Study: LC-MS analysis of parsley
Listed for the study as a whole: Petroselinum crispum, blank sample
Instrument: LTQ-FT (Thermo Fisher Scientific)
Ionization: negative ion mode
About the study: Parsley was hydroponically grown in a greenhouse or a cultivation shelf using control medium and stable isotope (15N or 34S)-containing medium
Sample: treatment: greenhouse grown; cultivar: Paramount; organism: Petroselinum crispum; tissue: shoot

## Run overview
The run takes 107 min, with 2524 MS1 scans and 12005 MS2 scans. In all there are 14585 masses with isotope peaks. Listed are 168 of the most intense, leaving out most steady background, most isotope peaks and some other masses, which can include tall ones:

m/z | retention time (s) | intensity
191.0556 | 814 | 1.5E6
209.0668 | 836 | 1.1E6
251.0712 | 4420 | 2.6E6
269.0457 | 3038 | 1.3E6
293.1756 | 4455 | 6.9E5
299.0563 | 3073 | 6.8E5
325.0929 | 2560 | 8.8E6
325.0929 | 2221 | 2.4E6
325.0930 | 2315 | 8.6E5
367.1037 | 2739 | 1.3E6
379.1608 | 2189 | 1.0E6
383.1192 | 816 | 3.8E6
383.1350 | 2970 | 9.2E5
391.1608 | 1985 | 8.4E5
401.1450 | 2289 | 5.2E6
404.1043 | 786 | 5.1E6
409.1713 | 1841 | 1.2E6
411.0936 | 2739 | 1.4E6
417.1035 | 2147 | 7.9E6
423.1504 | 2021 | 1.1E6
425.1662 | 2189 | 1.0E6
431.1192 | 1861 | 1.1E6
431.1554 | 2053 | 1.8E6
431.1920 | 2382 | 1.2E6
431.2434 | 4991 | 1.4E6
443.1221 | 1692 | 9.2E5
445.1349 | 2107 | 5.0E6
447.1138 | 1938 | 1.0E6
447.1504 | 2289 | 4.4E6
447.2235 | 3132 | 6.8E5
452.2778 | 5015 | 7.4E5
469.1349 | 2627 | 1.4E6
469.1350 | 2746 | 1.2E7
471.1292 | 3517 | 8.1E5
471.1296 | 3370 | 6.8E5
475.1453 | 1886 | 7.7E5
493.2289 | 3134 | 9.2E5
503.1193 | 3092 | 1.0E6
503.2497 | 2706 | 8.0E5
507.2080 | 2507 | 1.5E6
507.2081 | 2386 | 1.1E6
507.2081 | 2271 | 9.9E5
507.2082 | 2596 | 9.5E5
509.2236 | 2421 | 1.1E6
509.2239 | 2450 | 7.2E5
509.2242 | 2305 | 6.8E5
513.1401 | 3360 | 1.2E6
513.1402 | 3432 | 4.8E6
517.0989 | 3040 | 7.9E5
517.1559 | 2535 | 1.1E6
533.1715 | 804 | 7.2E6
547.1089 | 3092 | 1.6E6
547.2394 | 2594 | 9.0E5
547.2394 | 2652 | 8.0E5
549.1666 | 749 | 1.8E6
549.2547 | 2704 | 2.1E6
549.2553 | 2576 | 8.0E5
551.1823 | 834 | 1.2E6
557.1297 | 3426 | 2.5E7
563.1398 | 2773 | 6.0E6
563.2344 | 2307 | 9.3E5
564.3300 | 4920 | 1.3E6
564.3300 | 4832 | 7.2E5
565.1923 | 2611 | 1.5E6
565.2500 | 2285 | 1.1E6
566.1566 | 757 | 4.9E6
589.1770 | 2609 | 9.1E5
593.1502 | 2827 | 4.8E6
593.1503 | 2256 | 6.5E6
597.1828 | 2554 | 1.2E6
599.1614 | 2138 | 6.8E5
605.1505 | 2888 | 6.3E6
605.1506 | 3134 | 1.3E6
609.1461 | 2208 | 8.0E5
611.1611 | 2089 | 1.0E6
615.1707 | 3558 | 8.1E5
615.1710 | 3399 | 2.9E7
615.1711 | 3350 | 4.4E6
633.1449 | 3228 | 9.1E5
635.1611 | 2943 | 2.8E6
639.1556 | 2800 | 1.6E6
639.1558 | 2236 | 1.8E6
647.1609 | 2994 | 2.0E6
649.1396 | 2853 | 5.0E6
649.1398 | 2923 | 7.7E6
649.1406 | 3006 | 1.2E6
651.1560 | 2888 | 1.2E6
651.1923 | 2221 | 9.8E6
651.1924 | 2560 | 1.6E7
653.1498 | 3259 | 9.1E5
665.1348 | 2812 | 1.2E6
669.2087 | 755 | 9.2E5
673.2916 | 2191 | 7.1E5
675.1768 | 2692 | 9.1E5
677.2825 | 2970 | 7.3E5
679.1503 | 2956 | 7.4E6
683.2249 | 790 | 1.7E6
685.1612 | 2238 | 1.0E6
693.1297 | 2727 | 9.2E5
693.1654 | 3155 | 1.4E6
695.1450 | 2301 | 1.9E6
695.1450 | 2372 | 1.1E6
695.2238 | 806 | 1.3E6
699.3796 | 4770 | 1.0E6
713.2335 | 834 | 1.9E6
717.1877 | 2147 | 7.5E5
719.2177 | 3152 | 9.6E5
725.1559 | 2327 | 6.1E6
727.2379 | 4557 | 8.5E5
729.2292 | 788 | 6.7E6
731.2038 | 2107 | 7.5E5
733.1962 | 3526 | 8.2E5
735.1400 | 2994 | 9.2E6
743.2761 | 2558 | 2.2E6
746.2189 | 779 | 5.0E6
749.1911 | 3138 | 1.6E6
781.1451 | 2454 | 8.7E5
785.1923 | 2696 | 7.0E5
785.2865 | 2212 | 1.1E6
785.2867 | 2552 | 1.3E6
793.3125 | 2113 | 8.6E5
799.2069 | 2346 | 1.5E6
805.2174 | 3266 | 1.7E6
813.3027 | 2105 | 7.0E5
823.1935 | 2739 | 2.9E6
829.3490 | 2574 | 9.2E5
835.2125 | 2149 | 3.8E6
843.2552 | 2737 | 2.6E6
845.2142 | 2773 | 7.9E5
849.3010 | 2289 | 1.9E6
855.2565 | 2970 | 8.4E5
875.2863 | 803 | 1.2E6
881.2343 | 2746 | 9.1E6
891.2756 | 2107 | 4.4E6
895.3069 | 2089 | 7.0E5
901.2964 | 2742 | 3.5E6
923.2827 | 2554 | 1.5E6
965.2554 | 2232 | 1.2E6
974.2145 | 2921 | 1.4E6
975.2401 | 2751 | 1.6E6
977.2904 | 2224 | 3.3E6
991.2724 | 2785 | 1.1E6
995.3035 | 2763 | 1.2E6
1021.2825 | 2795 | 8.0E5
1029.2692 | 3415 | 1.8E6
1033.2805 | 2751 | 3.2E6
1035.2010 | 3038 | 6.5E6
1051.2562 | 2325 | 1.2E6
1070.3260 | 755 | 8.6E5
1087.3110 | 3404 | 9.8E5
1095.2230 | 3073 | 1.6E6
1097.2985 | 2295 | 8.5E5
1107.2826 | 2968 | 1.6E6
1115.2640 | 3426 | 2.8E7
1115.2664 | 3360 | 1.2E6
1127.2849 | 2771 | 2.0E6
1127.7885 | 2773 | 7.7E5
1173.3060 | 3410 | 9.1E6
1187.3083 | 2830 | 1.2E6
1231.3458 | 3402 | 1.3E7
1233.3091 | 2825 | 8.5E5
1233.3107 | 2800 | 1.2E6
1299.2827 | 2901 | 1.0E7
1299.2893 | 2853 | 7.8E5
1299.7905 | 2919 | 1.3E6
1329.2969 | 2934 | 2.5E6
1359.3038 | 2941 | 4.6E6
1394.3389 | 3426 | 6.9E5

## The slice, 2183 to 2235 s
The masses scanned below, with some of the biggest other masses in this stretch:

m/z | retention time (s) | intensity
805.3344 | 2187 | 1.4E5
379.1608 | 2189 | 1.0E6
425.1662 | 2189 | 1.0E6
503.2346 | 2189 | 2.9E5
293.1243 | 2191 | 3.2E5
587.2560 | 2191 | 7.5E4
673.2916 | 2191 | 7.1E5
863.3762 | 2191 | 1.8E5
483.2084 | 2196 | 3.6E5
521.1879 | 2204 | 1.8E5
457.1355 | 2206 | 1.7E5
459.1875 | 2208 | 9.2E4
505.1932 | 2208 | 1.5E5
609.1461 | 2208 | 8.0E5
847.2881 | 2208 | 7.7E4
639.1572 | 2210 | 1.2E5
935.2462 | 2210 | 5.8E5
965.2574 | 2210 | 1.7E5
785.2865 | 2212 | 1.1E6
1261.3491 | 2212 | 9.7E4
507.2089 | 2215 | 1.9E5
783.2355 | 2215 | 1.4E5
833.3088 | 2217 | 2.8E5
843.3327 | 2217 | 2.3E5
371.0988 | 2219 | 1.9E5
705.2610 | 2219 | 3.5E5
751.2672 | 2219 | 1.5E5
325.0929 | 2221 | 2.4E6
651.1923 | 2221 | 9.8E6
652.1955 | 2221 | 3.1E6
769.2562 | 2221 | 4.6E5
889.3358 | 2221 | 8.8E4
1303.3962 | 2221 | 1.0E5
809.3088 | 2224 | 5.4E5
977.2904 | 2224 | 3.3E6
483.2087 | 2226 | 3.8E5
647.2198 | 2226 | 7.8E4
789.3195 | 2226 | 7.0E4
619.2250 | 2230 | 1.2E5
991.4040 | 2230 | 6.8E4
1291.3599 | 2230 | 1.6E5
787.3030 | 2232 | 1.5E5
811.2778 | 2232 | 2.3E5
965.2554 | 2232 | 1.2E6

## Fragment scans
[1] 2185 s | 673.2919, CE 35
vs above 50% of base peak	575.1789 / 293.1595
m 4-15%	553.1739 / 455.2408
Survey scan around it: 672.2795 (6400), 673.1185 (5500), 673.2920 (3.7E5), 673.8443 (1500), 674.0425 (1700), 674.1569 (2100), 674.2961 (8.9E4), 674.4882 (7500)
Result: Formula candidates: C42H42FN2O3S-, score 0.24.

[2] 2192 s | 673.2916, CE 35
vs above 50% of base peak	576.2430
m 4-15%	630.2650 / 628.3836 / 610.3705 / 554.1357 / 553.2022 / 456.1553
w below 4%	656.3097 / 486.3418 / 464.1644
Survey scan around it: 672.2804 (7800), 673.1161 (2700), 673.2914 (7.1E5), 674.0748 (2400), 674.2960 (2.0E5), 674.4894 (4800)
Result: Formula candidates: C39H43F2N2O4S-, score 0.35.

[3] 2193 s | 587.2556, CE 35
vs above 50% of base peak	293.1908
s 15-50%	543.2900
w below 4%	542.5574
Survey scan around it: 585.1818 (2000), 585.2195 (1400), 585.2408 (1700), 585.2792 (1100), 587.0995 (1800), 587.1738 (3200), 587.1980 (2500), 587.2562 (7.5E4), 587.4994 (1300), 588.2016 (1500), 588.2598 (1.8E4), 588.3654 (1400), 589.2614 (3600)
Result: Formula candidates: C24H43O16-, score 0.37.

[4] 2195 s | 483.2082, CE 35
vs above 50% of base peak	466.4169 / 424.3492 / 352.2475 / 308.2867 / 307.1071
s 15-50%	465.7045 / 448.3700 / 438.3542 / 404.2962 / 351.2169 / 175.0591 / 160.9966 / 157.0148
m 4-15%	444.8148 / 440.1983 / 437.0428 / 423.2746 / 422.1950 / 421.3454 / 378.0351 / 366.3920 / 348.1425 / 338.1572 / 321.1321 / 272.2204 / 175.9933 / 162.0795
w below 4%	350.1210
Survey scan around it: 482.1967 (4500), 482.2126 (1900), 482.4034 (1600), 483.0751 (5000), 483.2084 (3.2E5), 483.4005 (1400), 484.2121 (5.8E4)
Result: Ion formula probably C20H35O13-. Much of the strong signal is not assigned to this ion.

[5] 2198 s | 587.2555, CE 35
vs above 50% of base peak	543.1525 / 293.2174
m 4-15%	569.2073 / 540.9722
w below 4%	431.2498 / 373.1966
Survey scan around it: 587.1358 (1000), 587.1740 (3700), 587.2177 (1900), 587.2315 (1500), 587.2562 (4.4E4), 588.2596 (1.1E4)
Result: Likely bemfivastatin, CC(C)c1c(C(=O)Nc2ccc(CO)cc2)c(-c2ccccc2)c(-c2ccc(F)cc2)n1CCC(O)CC(O)CC(=O)O (C34H37FN2O6, [M-H]-). Estimated probability 0.72.
Fragment ions: m/z 293.2174 C18H28FNO-•

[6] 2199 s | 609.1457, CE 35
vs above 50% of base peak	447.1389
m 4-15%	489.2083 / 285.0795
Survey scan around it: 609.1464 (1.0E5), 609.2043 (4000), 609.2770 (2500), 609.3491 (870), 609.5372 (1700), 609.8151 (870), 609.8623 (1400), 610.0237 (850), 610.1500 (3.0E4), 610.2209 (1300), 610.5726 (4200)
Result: Ion formula probably C27H29O16-. A better scan would help confirm this.

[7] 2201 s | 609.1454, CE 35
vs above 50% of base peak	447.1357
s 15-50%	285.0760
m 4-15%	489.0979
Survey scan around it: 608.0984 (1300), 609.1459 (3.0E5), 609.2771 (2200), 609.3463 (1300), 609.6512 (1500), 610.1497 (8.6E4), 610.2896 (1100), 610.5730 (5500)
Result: Ion formula probably C27H29O16-.

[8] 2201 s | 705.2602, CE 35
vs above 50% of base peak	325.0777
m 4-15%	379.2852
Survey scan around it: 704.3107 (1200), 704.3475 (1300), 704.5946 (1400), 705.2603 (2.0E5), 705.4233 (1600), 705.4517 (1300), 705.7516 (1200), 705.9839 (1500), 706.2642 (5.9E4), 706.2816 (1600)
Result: C31H45O18- fits the precursor's mass; [M-H]- of C31H46O18. Structure not assigned.
Fragment ions: m/z 325.0777 C11H17O11-; m/z 379.2852 C23H39O4-

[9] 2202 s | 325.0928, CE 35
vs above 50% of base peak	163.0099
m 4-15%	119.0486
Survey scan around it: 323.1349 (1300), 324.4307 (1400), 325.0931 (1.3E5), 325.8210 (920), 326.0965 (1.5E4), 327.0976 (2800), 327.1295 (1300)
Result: Ion formula probably C15H17O8-. A better scan would help confirm this. Much of the strong signal is not assigned to this ion.

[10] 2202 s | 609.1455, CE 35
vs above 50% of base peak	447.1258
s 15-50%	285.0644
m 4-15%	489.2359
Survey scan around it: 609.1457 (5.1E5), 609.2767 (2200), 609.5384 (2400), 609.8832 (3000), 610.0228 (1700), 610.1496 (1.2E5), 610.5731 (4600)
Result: Ion formula C27H29O16-; adduct and structure open. A better scan would help confirm this.

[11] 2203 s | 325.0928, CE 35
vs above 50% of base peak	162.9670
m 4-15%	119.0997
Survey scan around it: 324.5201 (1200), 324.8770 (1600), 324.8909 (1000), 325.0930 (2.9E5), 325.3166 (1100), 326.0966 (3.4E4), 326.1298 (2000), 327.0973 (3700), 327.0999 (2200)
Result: Ion formula probably C15H17O8-. A better scan would help confirm this. Much of the strong signal is not assigned to this ion.

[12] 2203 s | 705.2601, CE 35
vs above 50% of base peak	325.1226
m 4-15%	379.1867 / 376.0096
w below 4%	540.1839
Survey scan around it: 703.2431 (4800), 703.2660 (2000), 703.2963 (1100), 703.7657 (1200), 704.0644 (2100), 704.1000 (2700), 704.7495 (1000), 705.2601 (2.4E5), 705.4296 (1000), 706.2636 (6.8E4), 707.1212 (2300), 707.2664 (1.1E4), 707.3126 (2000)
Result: Formula candidates: C25H46N4O17P-, score 0.78. The first would be C25H47N4O17P as [M-H]-.

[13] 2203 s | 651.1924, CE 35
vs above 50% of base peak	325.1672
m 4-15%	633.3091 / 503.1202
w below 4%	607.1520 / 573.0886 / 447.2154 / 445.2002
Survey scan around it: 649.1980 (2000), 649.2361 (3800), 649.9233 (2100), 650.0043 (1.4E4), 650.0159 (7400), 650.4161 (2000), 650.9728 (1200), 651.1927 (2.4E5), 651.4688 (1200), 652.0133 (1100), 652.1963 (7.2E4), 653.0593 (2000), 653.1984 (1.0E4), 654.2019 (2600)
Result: Ion formula probably C30H35O16-. Estimated probability 0.68.
Fragment ions: m/z 325.1672 C17H25O6-; m/z 503.1202 C24H23O12-

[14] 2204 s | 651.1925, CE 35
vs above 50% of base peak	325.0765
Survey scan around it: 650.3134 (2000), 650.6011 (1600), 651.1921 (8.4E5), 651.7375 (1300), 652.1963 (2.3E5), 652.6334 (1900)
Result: Ion formula probably C30H35O16-. Estimated probability 0.84.
Fragment ions: m/z 325.0765 C11H17O11-

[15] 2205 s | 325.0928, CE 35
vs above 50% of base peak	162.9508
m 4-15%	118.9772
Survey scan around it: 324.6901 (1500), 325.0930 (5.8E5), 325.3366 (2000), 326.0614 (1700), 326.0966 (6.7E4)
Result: Ion formula probably C15H17O8-. A better scan would help confirm this. Much of the strong signal is not assigned to this ion.

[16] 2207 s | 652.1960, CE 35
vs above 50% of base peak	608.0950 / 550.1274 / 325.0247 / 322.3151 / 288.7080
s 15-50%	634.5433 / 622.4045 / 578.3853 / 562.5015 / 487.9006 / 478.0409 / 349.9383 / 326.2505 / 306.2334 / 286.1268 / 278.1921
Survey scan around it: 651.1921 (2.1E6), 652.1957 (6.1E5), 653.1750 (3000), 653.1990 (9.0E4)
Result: Ion formula probably C30H35O16-. What was isolated is the M+1 isotope of that ion.

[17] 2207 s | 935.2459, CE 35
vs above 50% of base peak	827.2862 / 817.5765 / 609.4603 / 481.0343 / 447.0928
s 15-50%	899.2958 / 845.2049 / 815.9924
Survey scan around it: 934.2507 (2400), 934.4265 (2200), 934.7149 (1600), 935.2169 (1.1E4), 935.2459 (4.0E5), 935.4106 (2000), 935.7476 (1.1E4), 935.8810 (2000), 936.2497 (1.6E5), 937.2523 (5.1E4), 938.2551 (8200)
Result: Ion formula probably C42H47O24-. Much of the strong signal is not assigned to this ion.

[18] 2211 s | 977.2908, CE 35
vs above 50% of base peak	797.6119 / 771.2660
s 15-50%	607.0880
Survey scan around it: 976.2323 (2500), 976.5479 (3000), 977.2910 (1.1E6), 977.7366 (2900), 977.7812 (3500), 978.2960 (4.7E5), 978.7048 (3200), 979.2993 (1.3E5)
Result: Ion formula probably C45H53O24-. A better scan would help confirm this. Estimated probability 0.73.
Fragment ions: m/z 771.2660 C42H43O14-

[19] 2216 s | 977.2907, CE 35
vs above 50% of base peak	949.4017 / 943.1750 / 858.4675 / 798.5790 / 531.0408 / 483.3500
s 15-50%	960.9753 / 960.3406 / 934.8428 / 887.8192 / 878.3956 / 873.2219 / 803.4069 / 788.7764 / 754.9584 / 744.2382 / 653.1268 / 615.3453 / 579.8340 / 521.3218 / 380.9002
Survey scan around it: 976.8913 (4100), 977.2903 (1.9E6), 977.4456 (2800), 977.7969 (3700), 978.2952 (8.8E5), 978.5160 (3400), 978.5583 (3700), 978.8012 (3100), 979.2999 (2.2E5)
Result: Ion formula probably C45H53O24-. A better scan would help confirm this. Much of the strong signal is not assigned to this ion.

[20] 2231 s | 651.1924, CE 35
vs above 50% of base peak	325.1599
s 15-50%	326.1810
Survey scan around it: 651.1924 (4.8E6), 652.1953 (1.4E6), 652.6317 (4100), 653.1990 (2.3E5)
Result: Ion formula probably C30H35O16-. A better scan would help confirm this. Estimated probability 0.74.
Fragment ions: m/z 325.1599 C24H21O-

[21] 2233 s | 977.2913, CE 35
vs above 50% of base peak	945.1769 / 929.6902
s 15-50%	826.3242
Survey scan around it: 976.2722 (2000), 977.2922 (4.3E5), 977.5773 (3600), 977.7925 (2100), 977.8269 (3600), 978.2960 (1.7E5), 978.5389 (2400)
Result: Ion formula probably C45H53O24-. A better scan would help confirm this. Much of the strong signal is not assigned to this ion.

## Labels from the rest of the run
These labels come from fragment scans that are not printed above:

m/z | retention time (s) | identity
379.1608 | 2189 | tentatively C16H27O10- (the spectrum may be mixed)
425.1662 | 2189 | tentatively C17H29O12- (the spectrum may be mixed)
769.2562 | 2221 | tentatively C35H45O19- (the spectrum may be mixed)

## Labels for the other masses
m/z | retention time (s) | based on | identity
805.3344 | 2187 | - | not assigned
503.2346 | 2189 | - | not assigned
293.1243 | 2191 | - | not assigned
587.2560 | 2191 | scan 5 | likely bemfivastatin, C34H37FN2O6 [M-H]-
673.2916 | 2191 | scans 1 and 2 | not assigned
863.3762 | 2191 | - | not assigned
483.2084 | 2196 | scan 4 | tentatively C20H35O13- (the spectrum may be mixed)
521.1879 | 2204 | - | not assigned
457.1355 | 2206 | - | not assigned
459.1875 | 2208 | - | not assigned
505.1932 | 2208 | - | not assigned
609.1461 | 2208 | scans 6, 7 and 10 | tentatively C27H29O16-
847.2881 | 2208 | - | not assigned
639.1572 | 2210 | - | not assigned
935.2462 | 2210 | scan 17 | tentatively C42H47O24- (the spectrum may be mixed)
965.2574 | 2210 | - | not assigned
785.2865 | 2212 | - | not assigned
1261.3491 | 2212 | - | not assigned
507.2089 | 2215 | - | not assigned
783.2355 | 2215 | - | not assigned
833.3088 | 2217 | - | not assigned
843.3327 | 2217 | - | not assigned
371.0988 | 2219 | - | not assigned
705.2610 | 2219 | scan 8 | probably C31H46O18 [M-H]-
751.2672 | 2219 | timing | probably [M+HCOO]- of the molecule that gives 705.2610 (C31H46O18)
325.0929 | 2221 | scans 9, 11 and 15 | tentatively C15H17O8- (the spectrum may be mixed)
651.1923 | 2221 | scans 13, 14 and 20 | tentatively C30H35O16-
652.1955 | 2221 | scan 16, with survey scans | probably an isotope peak of 651.1923
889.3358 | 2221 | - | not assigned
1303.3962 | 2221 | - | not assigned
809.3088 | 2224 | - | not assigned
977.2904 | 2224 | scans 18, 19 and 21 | tentatively C45H53O24-
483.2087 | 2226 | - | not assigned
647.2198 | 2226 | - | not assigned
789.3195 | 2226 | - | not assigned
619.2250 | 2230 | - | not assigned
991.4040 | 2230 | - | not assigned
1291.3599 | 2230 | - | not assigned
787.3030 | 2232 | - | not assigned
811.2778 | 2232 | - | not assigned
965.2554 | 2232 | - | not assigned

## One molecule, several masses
- At 2219 s, 2 masses probably come from one molecule, C31H46O18: 705.2610 [M-H]- and 751.2672 [M+HCOO]-.